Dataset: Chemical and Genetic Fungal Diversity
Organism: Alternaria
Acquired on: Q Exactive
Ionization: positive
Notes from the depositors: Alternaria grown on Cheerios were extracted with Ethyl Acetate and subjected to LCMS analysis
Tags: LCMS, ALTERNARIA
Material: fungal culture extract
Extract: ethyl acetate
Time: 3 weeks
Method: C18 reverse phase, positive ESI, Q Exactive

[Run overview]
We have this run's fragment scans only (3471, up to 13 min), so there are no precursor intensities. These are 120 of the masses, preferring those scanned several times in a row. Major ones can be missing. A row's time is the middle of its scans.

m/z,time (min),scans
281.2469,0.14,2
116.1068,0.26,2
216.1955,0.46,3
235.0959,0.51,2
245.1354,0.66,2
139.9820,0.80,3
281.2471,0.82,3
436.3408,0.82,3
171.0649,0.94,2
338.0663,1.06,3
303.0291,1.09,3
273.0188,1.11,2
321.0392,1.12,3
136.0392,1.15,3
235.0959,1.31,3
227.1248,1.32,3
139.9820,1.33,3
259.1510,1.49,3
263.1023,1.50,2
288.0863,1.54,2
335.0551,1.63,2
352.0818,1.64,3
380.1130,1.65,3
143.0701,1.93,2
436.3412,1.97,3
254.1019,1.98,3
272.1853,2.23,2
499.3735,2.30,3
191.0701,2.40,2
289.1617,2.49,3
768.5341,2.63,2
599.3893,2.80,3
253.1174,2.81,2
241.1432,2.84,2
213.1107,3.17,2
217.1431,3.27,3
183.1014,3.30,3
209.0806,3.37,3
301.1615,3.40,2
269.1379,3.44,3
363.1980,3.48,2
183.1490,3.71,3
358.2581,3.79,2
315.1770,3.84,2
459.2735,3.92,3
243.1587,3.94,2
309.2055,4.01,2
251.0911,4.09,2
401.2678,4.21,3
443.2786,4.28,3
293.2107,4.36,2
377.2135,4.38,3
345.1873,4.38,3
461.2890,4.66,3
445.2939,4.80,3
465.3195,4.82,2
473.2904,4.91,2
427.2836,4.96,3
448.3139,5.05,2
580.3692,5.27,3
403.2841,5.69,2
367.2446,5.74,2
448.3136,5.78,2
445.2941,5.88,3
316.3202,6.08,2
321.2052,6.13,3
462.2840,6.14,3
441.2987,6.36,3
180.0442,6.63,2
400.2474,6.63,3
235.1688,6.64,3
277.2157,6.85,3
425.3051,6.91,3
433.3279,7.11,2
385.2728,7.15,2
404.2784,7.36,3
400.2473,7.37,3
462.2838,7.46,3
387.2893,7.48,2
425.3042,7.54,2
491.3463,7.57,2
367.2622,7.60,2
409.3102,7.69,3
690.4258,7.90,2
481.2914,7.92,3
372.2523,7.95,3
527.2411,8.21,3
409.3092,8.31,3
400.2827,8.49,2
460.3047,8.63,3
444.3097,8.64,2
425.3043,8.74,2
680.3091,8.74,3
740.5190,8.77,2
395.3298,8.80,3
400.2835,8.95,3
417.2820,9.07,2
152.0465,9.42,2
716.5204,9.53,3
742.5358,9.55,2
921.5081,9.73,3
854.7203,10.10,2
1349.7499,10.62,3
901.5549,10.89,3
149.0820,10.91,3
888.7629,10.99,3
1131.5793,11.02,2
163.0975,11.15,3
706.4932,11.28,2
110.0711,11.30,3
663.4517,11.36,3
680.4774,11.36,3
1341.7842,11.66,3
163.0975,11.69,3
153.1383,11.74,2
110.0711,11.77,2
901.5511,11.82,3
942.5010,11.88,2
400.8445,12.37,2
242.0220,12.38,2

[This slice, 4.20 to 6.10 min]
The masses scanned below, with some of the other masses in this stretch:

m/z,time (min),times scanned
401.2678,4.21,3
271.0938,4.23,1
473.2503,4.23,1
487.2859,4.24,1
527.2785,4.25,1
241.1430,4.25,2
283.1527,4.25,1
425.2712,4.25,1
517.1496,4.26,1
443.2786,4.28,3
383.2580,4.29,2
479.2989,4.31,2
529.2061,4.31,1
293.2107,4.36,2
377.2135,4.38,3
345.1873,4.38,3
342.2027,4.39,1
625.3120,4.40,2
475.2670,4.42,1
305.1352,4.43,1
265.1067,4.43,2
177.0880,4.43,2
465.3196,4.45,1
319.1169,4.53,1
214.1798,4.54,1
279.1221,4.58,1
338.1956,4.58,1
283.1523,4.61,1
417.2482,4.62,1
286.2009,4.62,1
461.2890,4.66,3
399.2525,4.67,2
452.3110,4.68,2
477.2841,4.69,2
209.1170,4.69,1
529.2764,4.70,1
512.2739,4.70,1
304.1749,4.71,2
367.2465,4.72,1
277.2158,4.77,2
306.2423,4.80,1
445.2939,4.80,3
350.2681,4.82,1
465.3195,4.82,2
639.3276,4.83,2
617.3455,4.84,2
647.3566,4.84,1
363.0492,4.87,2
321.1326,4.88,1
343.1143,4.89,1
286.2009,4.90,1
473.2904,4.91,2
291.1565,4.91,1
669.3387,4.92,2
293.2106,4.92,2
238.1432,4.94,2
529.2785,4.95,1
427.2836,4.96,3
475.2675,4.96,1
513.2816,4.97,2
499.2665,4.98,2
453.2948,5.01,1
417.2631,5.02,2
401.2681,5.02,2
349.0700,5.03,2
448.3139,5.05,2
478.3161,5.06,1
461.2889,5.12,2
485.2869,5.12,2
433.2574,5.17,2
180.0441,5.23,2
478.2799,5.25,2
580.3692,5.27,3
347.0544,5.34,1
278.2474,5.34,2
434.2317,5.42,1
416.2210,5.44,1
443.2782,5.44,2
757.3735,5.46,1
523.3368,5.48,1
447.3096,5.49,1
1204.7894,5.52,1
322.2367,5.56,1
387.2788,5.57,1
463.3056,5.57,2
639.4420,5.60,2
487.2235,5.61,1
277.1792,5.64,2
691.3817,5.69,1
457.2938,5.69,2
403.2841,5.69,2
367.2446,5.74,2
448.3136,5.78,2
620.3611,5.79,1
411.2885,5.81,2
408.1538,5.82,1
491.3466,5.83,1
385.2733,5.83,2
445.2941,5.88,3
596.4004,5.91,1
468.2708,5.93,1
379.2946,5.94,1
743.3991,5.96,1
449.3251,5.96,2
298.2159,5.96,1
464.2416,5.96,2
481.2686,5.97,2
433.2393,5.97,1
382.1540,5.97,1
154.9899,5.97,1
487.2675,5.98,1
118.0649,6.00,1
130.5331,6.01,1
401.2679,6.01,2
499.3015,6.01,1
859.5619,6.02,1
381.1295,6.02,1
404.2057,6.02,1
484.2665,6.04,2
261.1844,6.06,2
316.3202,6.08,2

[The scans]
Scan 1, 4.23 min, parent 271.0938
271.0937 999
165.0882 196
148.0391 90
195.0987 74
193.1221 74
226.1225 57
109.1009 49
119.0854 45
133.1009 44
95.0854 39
The ion is C14H16NaO4+. This ion alone may not settle the call.

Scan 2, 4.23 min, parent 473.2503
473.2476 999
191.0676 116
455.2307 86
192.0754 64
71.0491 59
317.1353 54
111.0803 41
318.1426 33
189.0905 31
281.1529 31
C25H38NaO7+; most likely C25H38O7 as [M+Na]+. No structure assigned. (p = 0.88).
Peak assignments:
- 473.2476: C25H38NaO7+ precursor
- 318.1426: C16H23NaO5+•
- 317.1353: C16H22NaO5+
- 191.0676: C9H12NaO3+
- 189.0905: C12H13O2+
- 111.0803: C7H11O+
- 71.0491: C4H7O+

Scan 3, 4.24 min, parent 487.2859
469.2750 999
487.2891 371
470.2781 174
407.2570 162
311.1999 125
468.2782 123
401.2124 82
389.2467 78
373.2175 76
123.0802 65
Mass differences fit H2O to 469.2750. Fragments with one fitting formula: 123.0802 C8H11O+. Candidate ion formulas, none certain: C29H43O4S+ 0.19. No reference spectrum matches.

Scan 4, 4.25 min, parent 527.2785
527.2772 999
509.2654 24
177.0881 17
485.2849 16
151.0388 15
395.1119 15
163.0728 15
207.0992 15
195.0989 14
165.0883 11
No confident formula. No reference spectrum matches.

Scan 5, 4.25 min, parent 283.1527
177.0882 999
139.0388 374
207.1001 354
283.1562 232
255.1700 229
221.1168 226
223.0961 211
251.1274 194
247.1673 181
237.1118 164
Reads as calcium adduct ion (CaC9H27N2O5+). (p = 0.60)

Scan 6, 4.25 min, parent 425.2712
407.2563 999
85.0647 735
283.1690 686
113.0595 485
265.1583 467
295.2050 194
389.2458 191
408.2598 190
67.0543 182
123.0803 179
Fragments with one fitting formula: 123.0803 C8H11O+, 113.0595 C6H9O2+, 85.0647 C5H9O+, 67.0543 C5H7+. No confident formula. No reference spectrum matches.

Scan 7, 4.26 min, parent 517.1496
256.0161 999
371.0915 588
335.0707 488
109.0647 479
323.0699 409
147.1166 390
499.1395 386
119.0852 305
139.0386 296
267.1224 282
Likely metal adduct ion. (p = 0.52)

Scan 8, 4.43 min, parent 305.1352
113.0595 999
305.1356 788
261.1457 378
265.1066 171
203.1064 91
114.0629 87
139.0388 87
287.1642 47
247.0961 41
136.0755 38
C15H22NaO5+; most likely C15H22O5 as [M+Na]+. No structure assigned. (p = 0.95).
Peak assignments:
- 305.1356: C15H22NaO5+ precursor
- 261.1457: C14H22NaO3+ (loss of CO2)
- 203.1064: C13H15O2+
- 139.0388: C7H7O3+
- 113.0595: C6H9O2+

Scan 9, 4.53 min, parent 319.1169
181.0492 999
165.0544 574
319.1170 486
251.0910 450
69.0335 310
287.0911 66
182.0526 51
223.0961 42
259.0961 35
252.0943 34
[M+H]+ of Dechlorogriseofulvin (C17H18O6); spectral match. COC1=CC(=O)CC(C)C12Oc1cc(OC)cc(OC)c1C2=O Isomers are not excluded. Compound class: Benzofurans.
Peak assignments:
- 319.1170: C17H19O6+ precursor
- 287.0911: C16H15O5+ (loss of CH4O)
- 259.0961: C15H15O4+ (loss of C2H4O2)
- 251.0910: C13H15O5+ (loss of C4H4O)
- 223.0961: C12H15O4+ (loss of C5H4O2)
- 181.0492: C9H9O4+
- 165.0544: C9H9O3+
- 69.0335: C4H5O+

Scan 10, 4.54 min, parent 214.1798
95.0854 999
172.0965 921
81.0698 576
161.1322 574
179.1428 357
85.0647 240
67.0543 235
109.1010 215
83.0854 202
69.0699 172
The ion is C12H24NO2+. (p = 0.99).
Peak assignments:
- 179.1428: C12H19O+ (loss of H2O + NH3)
- 161.1322: C12H17+ (loss of 2 H2O + NH3)
- 109.1010: C8H13+
- 95.0854: C7H11+
- 85.0647: C5H9O+
- 83.0854: C6H11+
- 81.0698: C6H9+
- 69.0699: C5H9+
- 67.0543: C5H7+

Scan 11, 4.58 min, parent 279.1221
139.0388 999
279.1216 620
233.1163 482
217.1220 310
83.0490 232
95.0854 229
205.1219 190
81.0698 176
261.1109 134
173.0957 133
The ion is C15H19O5+. (p = 1.00).
Peak assignments:
- 279.1216: C15H19O5+ precursor
- 261.1109: C15H17O4+ (loss of H2O)
- 233.1163: C14H17O3+ (loss of CH2O2)
- 217.1220: C14H17O2+ (loss of CH2O3)
- 205.1219: C13H17O2+ (loss of C2H2O3)
- 173.0957: C12H13O+
- 139.0388: C7H7O3+
- 95.0854: C7H11+
- 83.0490: C5H7O+
- 81.0698: C6H9+

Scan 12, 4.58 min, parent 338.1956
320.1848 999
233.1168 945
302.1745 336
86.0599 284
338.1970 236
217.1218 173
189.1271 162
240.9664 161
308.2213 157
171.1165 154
The ion is C18H28NO5+. (p = 1.00).
Peak assignments:
- 338.1970: C18H28NO5+ precursor
- 320.1848: C18H26NO4+ (loss of H2O)
- 302.1745: C18H24NO3+ (loss of 2 H2O)
- 233.1168: C14H17O3+
- 217.1218: C14H17O2+
- 189.1271: C13H17O+
- 171.1165: C13H15+
- 86.0599: C4H8NO+

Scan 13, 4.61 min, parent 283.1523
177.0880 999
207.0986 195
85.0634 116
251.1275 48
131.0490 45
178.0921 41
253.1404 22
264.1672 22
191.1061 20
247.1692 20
The ion is C15H23O5+. This scan alone may not settle the call. Much of the strong signal is not assigned to this ion.

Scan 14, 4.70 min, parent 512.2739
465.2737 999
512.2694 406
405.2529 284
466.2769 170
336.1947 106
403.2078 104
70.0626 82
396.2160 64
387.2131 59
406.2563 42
Best ion formula, uncertain: C28H38N3O6+.

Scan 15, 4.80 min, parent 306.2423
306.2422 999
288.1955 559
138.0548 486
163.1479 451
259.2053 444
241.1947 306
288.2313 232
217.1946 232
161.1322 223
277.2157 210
The ion is C19H32NO2+. (p = 0.99).
Peak assignments:
- 306.2422: C19H32NO2+ precursor
- 288.2313: C19H30NO+ (loss of H2O)
- 277.2157: C18H29O2+ (loss of CH3N)
- 259.2053: C18H27O+ (loss of CH5NO)
- 241.1947: C18H25+
- 217.1946: C16H25+ (loss of C3H7NO2)
- 163.1479: C12H19+
- 161.1322: C12H17+
- 138.0548: C7H8NO2+

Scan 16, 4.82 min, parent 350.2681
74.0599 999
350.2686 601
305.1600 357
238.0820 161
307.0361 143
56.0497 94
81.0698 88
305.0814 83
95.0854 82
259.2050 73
The ion is C21H36NO3+. (p = 1.00).
Peak assignments:
- 350.2686: C21H36NO3+ precursor
- 259.2050: C18H27O+ (loss of C3H9NO2)
- 95.0854: C7H11+
- 81.0698: C6H9+
- 74.0599: C3H8NO+
- 56.0497: C3H6N+

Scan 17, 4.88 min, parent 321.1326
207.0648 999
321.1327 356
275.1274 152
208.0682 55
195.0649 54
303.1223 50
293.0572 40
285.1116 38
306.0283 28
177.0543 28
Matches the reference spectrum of mycophenolic acid. Formula C17H20O6, ion [M+H]+, structure COc1c(C)c2c(c(O)c1CC=C(C)CCC(=O)O)C(=O)OC2. Class: Organoheterocyclic compounds > Isocoumarans.
Peak assignments:
- 321.1327: C17H21O6+ precursor
- 303.1223: C17H19O5+ (loss of H2O)
- 285.1116: C17H17O4+ (loss of 2 H2O)
- 275.1274: C16H19O4+ (loss of CH2O2)
- 207.0648: C11H11O4+ (*Cc1c(O)c2c(c(C)c1OC)COC2=O)
- 195.0649: C10H11O4+ (*c1c(O)c2c(c(C)c1OC)COC2=O)
- 177.0543: C10H9O3+

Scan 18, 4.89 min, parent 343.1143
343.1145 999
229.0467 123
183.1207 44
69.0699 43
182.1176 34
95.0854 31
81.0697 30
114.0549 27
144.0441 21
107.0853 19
Appears at about the same time as scan 17, and the two masses fit one molecule, C17H20O6, as [M+H]+ there and [M+Na]+ here. So this ion is probably C17H20NaO6+.
Peak assignments:
- 343.1145: C17H20NaO6+ precursor
- 229.0467: C11H10NaO4+
- 107.0853: C8H11+
- 95.0854: C7H11+
- 81.0697: C6H9+
- 69.0699: C5H9+

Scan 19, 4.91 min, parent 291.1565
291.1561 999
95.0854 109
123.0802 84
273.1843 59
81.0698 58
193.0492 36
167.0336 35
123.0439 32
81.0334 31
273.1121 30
The ion is C15H24NaO4+. This ion alone may not settle the call. (p = 0.92).
Peak assignments:
- 291.1561: C15H24NaO4+ precursor
- 123.0802: C8H11O+
- 123.0439: C7H7O2+
- 95.0854: C7H11+
- 81.0698: C6H9+
- 81.0334: C5H5O+

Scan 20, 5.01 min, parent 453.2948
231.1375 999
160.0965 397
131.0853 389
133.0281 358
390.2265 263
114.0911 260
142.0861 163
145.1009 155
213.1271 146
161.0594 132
C24H41N2O6+; most likely C24H37NO6 as [M+NH4]+. No structure assigned. (p = 0.97).
Peak assignments:
- 390.2265: C22H32NO5+
- 231.1375: C15H19O2+
- 213.1271: C15H17O+
- 161.0594: C10H9O2+
- 160.0965: C7H14NO3+
- 145.1009: C11H13+
- 142.0861: C7H12NO2+
- 133.0281: C8H5O2+
- 131.0853: C10H11+
- 114.0911: C6H12NO+

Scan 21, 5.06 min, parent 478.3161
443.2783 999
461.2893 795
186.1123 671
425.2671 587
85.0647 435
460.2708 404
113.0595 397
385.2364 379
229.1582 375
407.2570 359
The ion is C27H44NO6+. (p = 1.00).
Peak assignments:
- 461.2893: C27H41O6+ (loss of NH3)
- 443.2783: C27H39O5+ (loss of H2O + NH3)
- 425.2671: C27H37O4+ (loss of 2 H2O + NH3)
- 407.2570: C27H35O3+
- 385.2364: C24H33O4+
- 229.1582: C16H21O+
- 186.1123: C9H16NO3+
- 113.0595: C6H9O2+
- 85.0647: C5H9O+

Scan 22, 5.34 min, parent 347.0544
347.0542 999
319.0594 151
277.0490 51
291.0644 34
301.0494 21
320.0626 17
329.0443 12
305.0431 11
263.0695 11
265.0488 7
C20H11O6+; most likely C20H10O6 as [M+H]+. No structure assigned. (p = 0.95).
Peak assignments:
- 347.0542: C20H11O6+ precursor
- 319.0594: C19H11O5+ (loss of CO)
- 291.0644: C18H11O4+ (loss of C2O2)
- 277.0490: C17H9O4+ (loss of C3H2O2)
- 265.0488: C16H9O4+ (loss of C4H2O2)
- 263.0695: C17H11O3+ (loss of C3O3)

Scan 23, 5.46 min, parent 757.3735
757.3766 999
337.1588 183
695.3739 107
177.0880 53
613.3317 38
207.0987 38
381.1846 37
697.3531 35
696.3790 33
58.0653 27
Best ion formula, uncertain: C39H58NaO13+. (p = 0.51).
Peak assignments:
- 757.3766: C39H58NaO13+ precursor
- 697.3531: C37H54NaO11+ (loss of C2H4O2)
- 695.3739: C38H56NaO10+ (loss of CH2O3)
- 613.3317: C33H50NaO9+
- 381.1846: C27H25O2+
- 337.1588: C25H21O+
- 207.0987: C10H16NaO3+
- 177.0880: C9H14NaO2+

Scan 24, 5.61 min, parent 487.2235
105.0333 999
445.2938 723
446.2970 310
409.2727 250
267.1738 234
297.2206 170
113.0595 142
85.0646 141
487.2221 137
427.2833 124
[M+H]+ of C29H30N2O5; a weak lead is Chrysosporazine U, COc1cc(CC2CN(C(=O)c3ccccc3)C(Cc3ccccc3)CN2C(C)=O)cc2c1OCO2 or something close to it. (p = 0.52). Likely class: Benzodioxoles.
Peak assignments:
- 487.2221: C29H31N2O5+ precursor
- 267.1738: C19H23O+
- 113.0595: C6H9O2+
- 105.0333: C7H5O+
- 85.0646: C5H9O+
Ranked candidates for C29H30N2O5 [M+H]+:
- Chrysosporazine U, COc1cc(CC2CN(C(=O)c3ccccc3)C(Cc3ccccc3)CN2C(C)=O)cc2c1OCO2: 0.19
- Chrysosporazine D, COc1cc(CC2CN(C(C)=O)C(Cc3ccccc3)CN2C(=O)c2ccccc2)cc2c1OCO2: 0.14
- something else: 0.67

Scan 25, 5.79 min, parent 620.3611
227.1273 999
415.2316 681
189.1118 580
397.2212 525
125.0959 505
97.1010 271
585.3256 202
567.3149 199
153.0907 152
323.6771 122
Best ion formula, uncertain: C30H54NO12+.
Peak assignments:
- 585.3256: C30H49O11+ (loss of H2O + NH3)
- 567.3149: C30H47O10+ (loss of 2 H2O + NH3)
- 415.2316: C21H35O8+
- 397.2212: C21H33O7+
- 227.1273: C12H19O4+
- 189.1118: C9H17O4+
- 153.0907: C9H13O2+
- 125.0959: C8H13O+
- 97.1010: C7H13+

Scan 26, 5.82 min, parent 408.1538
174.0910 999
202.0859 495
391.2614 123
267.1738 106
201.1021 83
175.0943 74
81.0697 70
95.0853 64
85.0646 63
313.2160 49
Fragments with one fitting formula: 95.0853 C7H11+, 85.0646 C5H9O+, 81.0697 C6H9+. Candidate ion formulas, none certain: C22H22N3O5+ 0.13. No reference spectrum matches.

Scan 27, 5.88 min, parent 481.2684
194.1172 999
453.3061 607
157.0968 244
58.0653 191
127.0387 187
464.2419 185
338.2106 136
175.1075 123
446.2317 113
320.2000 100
C28H37N2O5+; most likely C28H33NO5 as [M+NH4]+. No structure assigned. (p = 0.89).
Peak assignments:
- 464.2419: C28H34NO5+ (loss of NH3)
- 446.2317: C28H32NO4+ (loss of H2O + NH3)
- 338.2106: C22H28NO2+
- 320.2000: C22H26NO+
- 194.1172: C11H16NO2+
- 175.1075: C7H15N2O3+
- 157.0968: C7H13N2O2+
- 127.0387: C6H7O3+
- 58.0653: C3H8N+
Ranked candidates for C28H33NO5 [M+NH4]+:
- CC1=CCC(=O)OC23C(=O)NC(Cc4ccccc4)C2C(C)C2(C)OC2C3C=CCC(C)C1=O: 0.15
- Arundisin F, CC1=CCOC(=O)OC23C(=O)NC(Cc4ccccc4)C2C(C)C(C)=CC3C=CCC(C)C1=O: 0.04
- something else: 0.81

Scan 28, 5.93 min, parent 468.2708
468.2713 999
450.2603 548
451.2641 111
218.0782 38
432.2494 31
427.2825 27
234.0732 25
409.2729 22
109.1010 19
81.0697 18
C26H39NNaO5+; most likely C26H39NO5 as [M+Na]+. No structure assigned. (p = 0.85).
Peak assignments:
- 468.2713: C26H39NNaO5+ precursor
- 450.2603: C26H37NNaO4+ (loss of H2O)
- 234.0732: C10H13NNaO4+
- 218.0782: C10H13NNaO3+

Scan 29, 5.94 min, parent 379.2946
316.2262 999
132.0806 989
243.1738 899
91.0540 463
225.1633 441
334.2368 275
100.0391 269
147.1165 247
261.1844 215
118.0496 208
Best ion formula, uncertain: C22H39N2O3+. This spectrum alone may not be enough to confirm it. (p = 0.72).
Peak assignments:
- 334.2368: C20H32NO3+ (loss of C2H7N)
- 316.2262: C20H30NO2+
- 261.1844: C17H25O2+
- 147.1165: C11H15+
- 132.0806: C9H10N+
- 118.0496: C4H8NO3+
- 100.0391: C4H6NO2+
- 91.0540: C7H7+

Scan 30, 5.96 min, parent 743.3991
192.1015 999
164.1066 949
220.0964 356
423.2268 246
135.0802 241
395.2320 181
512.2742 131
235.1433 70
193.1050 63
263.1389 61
Best ion formula, uncertain: C42H55N4O8+. (p = 0.78).
Peak assignments:
- 512.2742: C28H38N3O6+
- 423.2268: C25H31N2O4+
- 395.2320: C24H31N2O3+
- 263.1389: C14H19N2O3+
- 235.1433: C13H19N2O2+
- 220.0964: C12H14NO3+
- 192.1015: C11H14NO2+
- 164.1066: C10H14NO+
- 135.0802: C9H11O+

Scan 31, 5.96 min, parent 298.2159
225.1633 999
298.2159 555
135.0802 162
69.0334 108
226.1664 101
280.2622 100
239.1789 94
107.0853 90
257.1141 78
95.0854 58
Best ion formula, uncertain: C20H28NO+. (p = 0.65).
Peak assignments:
- 298.2159: C20H28NO+ precursor
- 239.1789: C18H23+ (loss of C2H5NO)
- 225.1633: C17H21+ (loss of C3H7NO)
- 135.0802: C9H11O+
- 107.0853: C8H11+
- 95.0854: C7H11+
- 69.0334: C4H5O+

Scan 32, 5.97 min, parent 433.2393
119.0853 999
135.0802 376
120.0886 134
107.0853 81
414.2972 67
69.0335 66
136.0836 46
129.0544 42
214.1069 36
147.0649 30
The ion is C24H34NO6+. What was isolated is the M+1 isotope of that ion. (p = 0.90)

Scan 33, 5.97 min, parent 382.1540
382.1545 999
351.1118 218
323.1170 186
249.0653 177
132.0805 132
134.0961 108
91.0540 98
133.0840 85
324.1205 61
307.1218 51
[M+H]+ of C24H19N3O2; probably Benzomalvin-A, CN1C(=O)c2ccccc2-n2c(nc3ccccc3c2=O)C1Cc1ccccc1 or a near isomer. (p = 0.84). Likely class: Pyrimidodiazepines.
Peak assignments:
- 382.1545: C24H20N3O2+ precursor
- 351.1118: C23H15N2O2+ (loss of CH5N)
- 323.1170: C22H15N2O+ (loss of C2H5NO)
- 307.1218: C22H15N2+ (loss of C2H5NO2)
- 249.0653: C15H9N2O2+
- 134.0961: C9H12N+
- 132.0805: C9H10N+
- 91.0540: C7H7+
Ranked candidates for C24H19N3O2 [M+H]+:
- Benzomalvin-A, CN1C(=O)c2ccccc2-n2c(nc3ccccc3c2=O)C1Cc1ccccc1: 0.42
- something else: 0.58

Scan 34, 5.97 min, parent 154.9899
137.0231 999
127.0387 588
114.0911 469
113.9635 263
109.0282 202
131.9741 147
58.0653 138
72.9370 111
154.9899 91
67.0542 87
Reads as iron adduct ion (FeC4H7N2O+). This scan alone may not settle the call. (p = 0.91)

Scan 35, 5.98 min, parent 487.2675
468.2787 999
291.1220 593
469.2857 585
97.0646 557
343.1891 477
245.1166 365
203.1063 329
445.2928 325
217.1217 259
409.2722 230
Best ion formula, uncertain: C28H39O7+. (p = 0.65).
Peak assignments:
- 409.2722: C27H37O3+ (loss of CH2O4)
- 343.1891: C21H27O4+
- 291.1220: C16H19O5+
- 245.1166: C15H17O3+
- 217.1217: C14H17O2+
- 203.1063: C13H15O2+
- 97.0646: C6H9O+

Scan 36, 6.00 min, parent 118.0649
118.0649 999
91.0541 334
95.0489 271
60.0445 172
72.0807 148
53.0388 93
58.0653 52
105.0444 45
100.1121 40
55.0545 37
Best ion formula, uncertain: C8H8N+.

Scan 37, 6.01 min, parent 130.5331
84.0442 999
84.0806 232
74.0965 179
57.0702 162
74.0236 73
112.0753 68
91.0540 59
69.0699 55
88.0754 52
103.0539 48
No confident formula. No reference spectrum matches.

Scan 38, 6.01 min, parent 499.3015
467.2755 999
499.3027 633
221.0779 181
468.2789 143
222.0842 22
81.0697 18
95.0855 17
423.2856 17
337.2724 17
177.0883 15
C28H44NaO6+; most likely C28H44O6 as [M+Na]+. No structure assigned. (p = 0.96).
Peak assignments:
- 499.3027: C28H44NaO6+ precursor
- 467.2755: C27H40NaO5+ (loss of CH4O)
- 221.0779: C10H14NaO4+

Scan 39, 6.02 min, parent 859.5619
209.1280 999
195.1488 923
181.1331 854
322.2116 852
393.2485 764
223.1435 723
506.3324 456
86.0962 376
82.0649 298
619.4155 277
Fragments with one fitting formula: 86.0962 C5H12N+, 82.0649 C5H8N+. Possible markers: 86.0962 (leucine or isoleucine immonium). No confident formula. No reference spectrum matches.

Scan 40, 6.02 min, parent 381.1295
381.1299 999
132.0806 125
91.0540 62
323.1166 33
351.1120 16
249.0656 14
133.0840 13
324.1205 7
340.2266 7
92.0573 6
Best ion formula, uncertain: C20H22NaO6+. This scan alone may not settle the call.

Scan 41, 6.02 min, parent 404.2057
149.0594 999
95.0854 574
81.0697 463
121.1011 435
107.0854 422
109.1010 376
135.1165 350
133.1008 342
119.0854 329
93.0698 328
C22H30NO6+; most likely C22H26O6 as [M+NH4]+. No structure assigned. (p = 0.84).
Peak assignments:
- 149.0594: C9H9O2+
- 135.1165: C10H15+
- 133.1008: C10H13+
- 121.1011: C9H13+
- 119.0854: C9H11+
- 109.1010: C8H13+
- 107.0854: C8H11+
- 95.0854: C7H11+
- 93.0698: C7H9+
- 81.0697: C6H9+

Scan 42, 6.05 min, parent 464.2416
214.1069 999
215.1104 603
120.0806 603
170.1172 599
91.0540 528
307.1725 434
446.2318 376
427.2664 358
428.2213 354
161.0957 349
Appears at about the same time as scan 27, and the two masses fit one molecule, C28H33NO5, as [M+NH4]+ there and [M+H]+ here. The ion is then C28H34NO5+.
Peak assignments:
- 446.2318: C28H32NO4+ (loss of H2O)
- 428.2213: C28H30NO3+ (loss of 2 H2O)
- 214.1069: C10H16NO4+
- 170.1172: C9H16NO2+
- 161.0957: C11H13O+
- 120.0806: C8H10N+
- 91.0540: C7H7+
Ranked candidates for C28H33NO5 [M+H]+:
- CC1=CCC(=O)OC23C(=O)NC(Cc4ccccc4)C2C(C)C2(C)OC2C3C=CCC(C)C1=O: 0.09
- cytochalasin Z17, CC1=CCC(=O)OC23C(=O)NC(Cc4ccccc4)C2C(C)=C(C)C(O)C3C=CCC(C)C1=O: 0.03
- something else: 0.88

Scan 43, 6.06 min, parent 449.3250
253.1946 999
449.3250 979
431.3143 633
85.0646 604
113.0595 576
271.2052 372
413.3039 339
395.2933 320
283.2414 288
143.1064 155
Best ion formula, uncertain: C27H45O5+. (p = 0.59).
Peak assignments:
- 449.3250: C27H45O5+ precursor
- 431.3143: C27H43O4+ (loss of H2O)
- 413.3039: C27H41O3+ (loss of 2 H2O)
- 395.2933: C27H39O2+ (loss of 3 H2O)
- 283.2414: C21H31+
- 271.2052: C19H27O+
- 143.1064: C8H15O2+
- 113.0595: C6H9O2+
- 85.0646: C5H9O+

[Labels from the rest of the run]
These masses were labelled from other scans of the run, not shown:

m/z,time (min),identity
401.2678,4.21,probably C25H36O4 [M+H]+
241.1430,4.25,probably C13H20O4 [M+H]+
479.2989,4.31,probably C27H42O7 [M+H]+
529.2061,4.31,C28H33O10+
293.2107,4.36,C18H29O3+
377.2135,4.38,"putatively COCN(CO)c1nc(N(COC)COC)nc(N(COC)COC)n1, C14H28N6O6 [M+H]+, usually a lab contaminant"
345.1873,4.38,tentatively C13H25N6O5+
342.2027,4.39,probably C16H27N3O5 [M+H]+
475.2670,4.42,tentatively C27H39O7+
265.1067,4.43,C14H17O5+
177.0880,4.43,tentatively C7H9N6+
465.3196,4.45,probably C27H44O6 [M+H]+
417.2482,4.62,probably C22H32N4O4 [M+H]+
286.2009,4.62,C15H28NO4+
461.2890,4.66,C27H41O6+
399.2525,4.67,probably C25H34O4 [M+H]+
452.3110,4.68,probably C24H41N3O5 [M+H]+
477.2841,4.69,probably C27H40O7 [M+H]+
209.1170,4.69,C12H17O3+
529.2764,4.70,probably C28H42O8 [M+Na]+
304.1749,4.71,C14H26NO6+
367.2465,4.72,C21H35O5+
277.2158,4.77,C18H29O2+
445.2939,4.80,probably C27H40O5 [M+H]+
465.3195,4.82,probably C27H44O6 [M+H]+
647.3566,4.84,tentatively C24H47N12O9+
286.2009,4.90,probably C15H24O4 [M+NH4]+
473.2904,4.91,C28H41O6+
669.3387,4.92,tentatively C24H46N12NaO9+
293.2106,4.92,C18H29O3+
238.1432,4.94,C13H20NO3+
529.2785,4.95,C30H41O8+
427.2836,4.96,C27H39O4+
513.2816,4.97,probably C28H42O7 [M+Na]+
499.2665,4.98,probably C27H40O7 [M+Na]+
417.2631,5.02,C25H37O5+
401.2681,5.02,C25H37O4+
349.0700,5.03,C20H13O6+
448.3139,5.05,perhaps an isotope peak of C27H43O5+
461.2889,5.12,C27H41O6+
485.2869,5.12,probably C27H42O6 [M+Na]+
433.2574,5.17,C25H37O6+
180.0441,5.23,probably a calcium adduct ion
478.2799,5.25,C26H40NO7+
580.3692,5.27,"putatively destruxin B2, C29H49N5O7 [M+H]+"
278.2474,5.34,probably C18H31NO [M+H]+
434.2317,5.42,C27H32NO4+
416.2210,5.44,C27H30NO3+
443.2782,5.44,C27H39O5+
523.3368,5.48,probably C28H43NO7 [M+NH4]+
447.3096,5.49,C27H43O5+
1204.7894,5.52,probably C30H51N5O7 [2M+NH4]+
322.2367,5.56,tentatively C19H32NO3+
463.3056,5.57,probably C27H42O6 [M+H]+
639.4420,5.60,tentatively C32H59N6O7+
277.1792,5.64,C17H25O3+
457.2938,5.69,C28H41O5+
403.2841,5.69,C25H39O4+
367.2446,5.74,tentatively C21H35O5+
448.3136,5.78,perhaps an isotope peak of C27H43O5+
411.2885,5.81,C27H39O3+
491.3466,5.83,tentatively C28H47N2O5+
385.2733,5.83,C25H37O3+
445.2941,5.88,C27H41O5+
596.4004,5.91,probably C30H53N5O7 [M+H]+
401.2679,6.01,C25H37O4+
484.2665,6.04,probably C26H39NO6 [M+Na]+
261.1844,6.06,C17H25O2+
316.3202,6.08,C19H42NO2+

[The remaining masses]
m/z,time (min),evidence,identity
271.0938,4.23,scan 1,probably C14H16NaO4+
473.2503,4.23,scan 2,probably C25H38O7 [M+Na]+
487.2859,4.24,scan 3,unknown
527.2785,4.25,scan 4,unknown
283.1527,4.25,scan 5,probably a calcium adduct ion
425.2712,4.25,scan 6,unknown
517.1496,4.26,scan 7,probably a metal adduct ion
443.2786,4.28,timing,probably [M+H-2H2O]+ of the molecule that gives 479.2989 (C27H42O7)
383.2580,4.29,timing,probably [M+H-H2O]+ of the molecule that gives 401.2678 (C25H36O4)
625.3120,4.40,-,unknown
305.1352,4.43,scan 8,probably C15H22O5 [M+Na]+
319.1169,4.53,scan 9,"putatively Dechlorogriseofulvin, C17H18O6 [M+H]+"
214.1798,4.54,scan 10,C12H24NO2+
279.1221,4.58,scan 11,C15H19O5+
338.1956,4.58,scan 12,C18H28NO5+
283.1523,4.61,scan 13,probably C15H23O5+ (the spectrum may be mixed)
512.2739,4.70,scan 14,tentatively C28H38N3O6+
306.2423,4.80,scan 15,C19H32NO2+
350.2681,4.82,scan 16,C21H36NO3+
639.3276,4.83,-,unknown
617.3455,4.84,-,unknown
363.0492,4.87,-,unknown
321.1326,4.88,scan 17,"putatively mycophenolic acid, C17H20O6 [M+H]+"
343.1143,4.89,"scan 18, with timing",probably [M+Na]+ of the molecule that gives 321.1326 (putatively mycophenolic acid)
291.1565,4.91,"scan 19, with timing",probably [M+Na]+ of the molecule that gives 286.2009 (C15H24O4)
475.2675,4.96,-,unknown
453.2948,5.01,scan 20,probably C24H37NO6 [M+NH4]+
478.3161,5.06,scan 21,C27H44NO6+
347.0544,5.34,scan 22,probably C20H10O6 [M+H]+
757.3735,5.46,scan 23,tentatively C39H58NaO13+
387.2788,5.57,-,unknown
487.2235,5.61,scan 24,"tentatively Chrysosporazine U or an isomer, C29H30N2O5 [M+H]+"
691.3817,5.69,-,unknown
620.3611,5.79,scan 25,tentatively C30H54NO12+
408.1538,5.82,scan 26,unknown
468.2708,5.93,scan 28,probably C26H39NO5 [M+Na]+
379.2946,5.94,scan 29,tentatively C22H39N2O3+
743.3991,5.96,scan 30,tentatively C42H55N4O8+
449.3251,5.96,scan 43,tentatively C27H45O5+
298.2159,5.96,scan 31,tentatively C20H28NO+
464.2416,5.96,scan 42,probably C28H33NO5 [M+H]+
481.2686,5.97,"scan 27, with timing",probably [M+NH4]+ of the molecule that gives 464.2416 (C28H33NO5)
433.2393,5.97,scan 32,perhaps an isotope peak of C24H34NO6+
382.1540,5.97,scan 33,"likely Benzomalvin-A or an isomer, C24H19N3O2 [M+H]+"
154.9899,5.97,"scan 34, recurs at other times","probably an iron adduct ion (perhaps background, or a peak's tail)"
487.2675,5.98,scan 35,tentatively C28H39O7+
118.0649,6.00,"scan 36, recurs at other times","tentatively C8H8N+ (perhaps background, or a peak's tail)"
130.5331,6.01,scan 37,unknown
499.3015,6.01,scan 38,probably C28H44O6 [M+Na]+
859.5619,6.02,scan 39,unknown
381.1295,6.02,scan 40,tentatively C20H22NaO6+
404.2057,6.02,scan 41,probably C22H26O6 [M+NH4]+

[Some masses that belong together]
- At 4.21 min, 2 masses probably come from one molecule, C25H36O4: 401.2678 [M+H]+ and 383.2580 [M+H-H2O]+.
- At 4.31 min, 2 masses probably come from one molecule, C27H42O7: 479.2989 [M+H]+ and 443.2786 [M+H-2H2O]+.
- At 4.88 min, 2 masses probably come from one molecule, putatively mycophenolic acid (C17H20O6): 321.1326 [M+H]+ and 343.1143 [M+Na]+.
- At 4.90 min, 2 masses probably come from one molecule, C15H24O4: 286.2009 [M+NH4]+ and 291.1565 [M+Na]+.
- At 5.96 min, 2 masses probably come from one molecule, C28H33NO5: 464.2416 [M+H]+ and 481.2686 [M+NH4]+.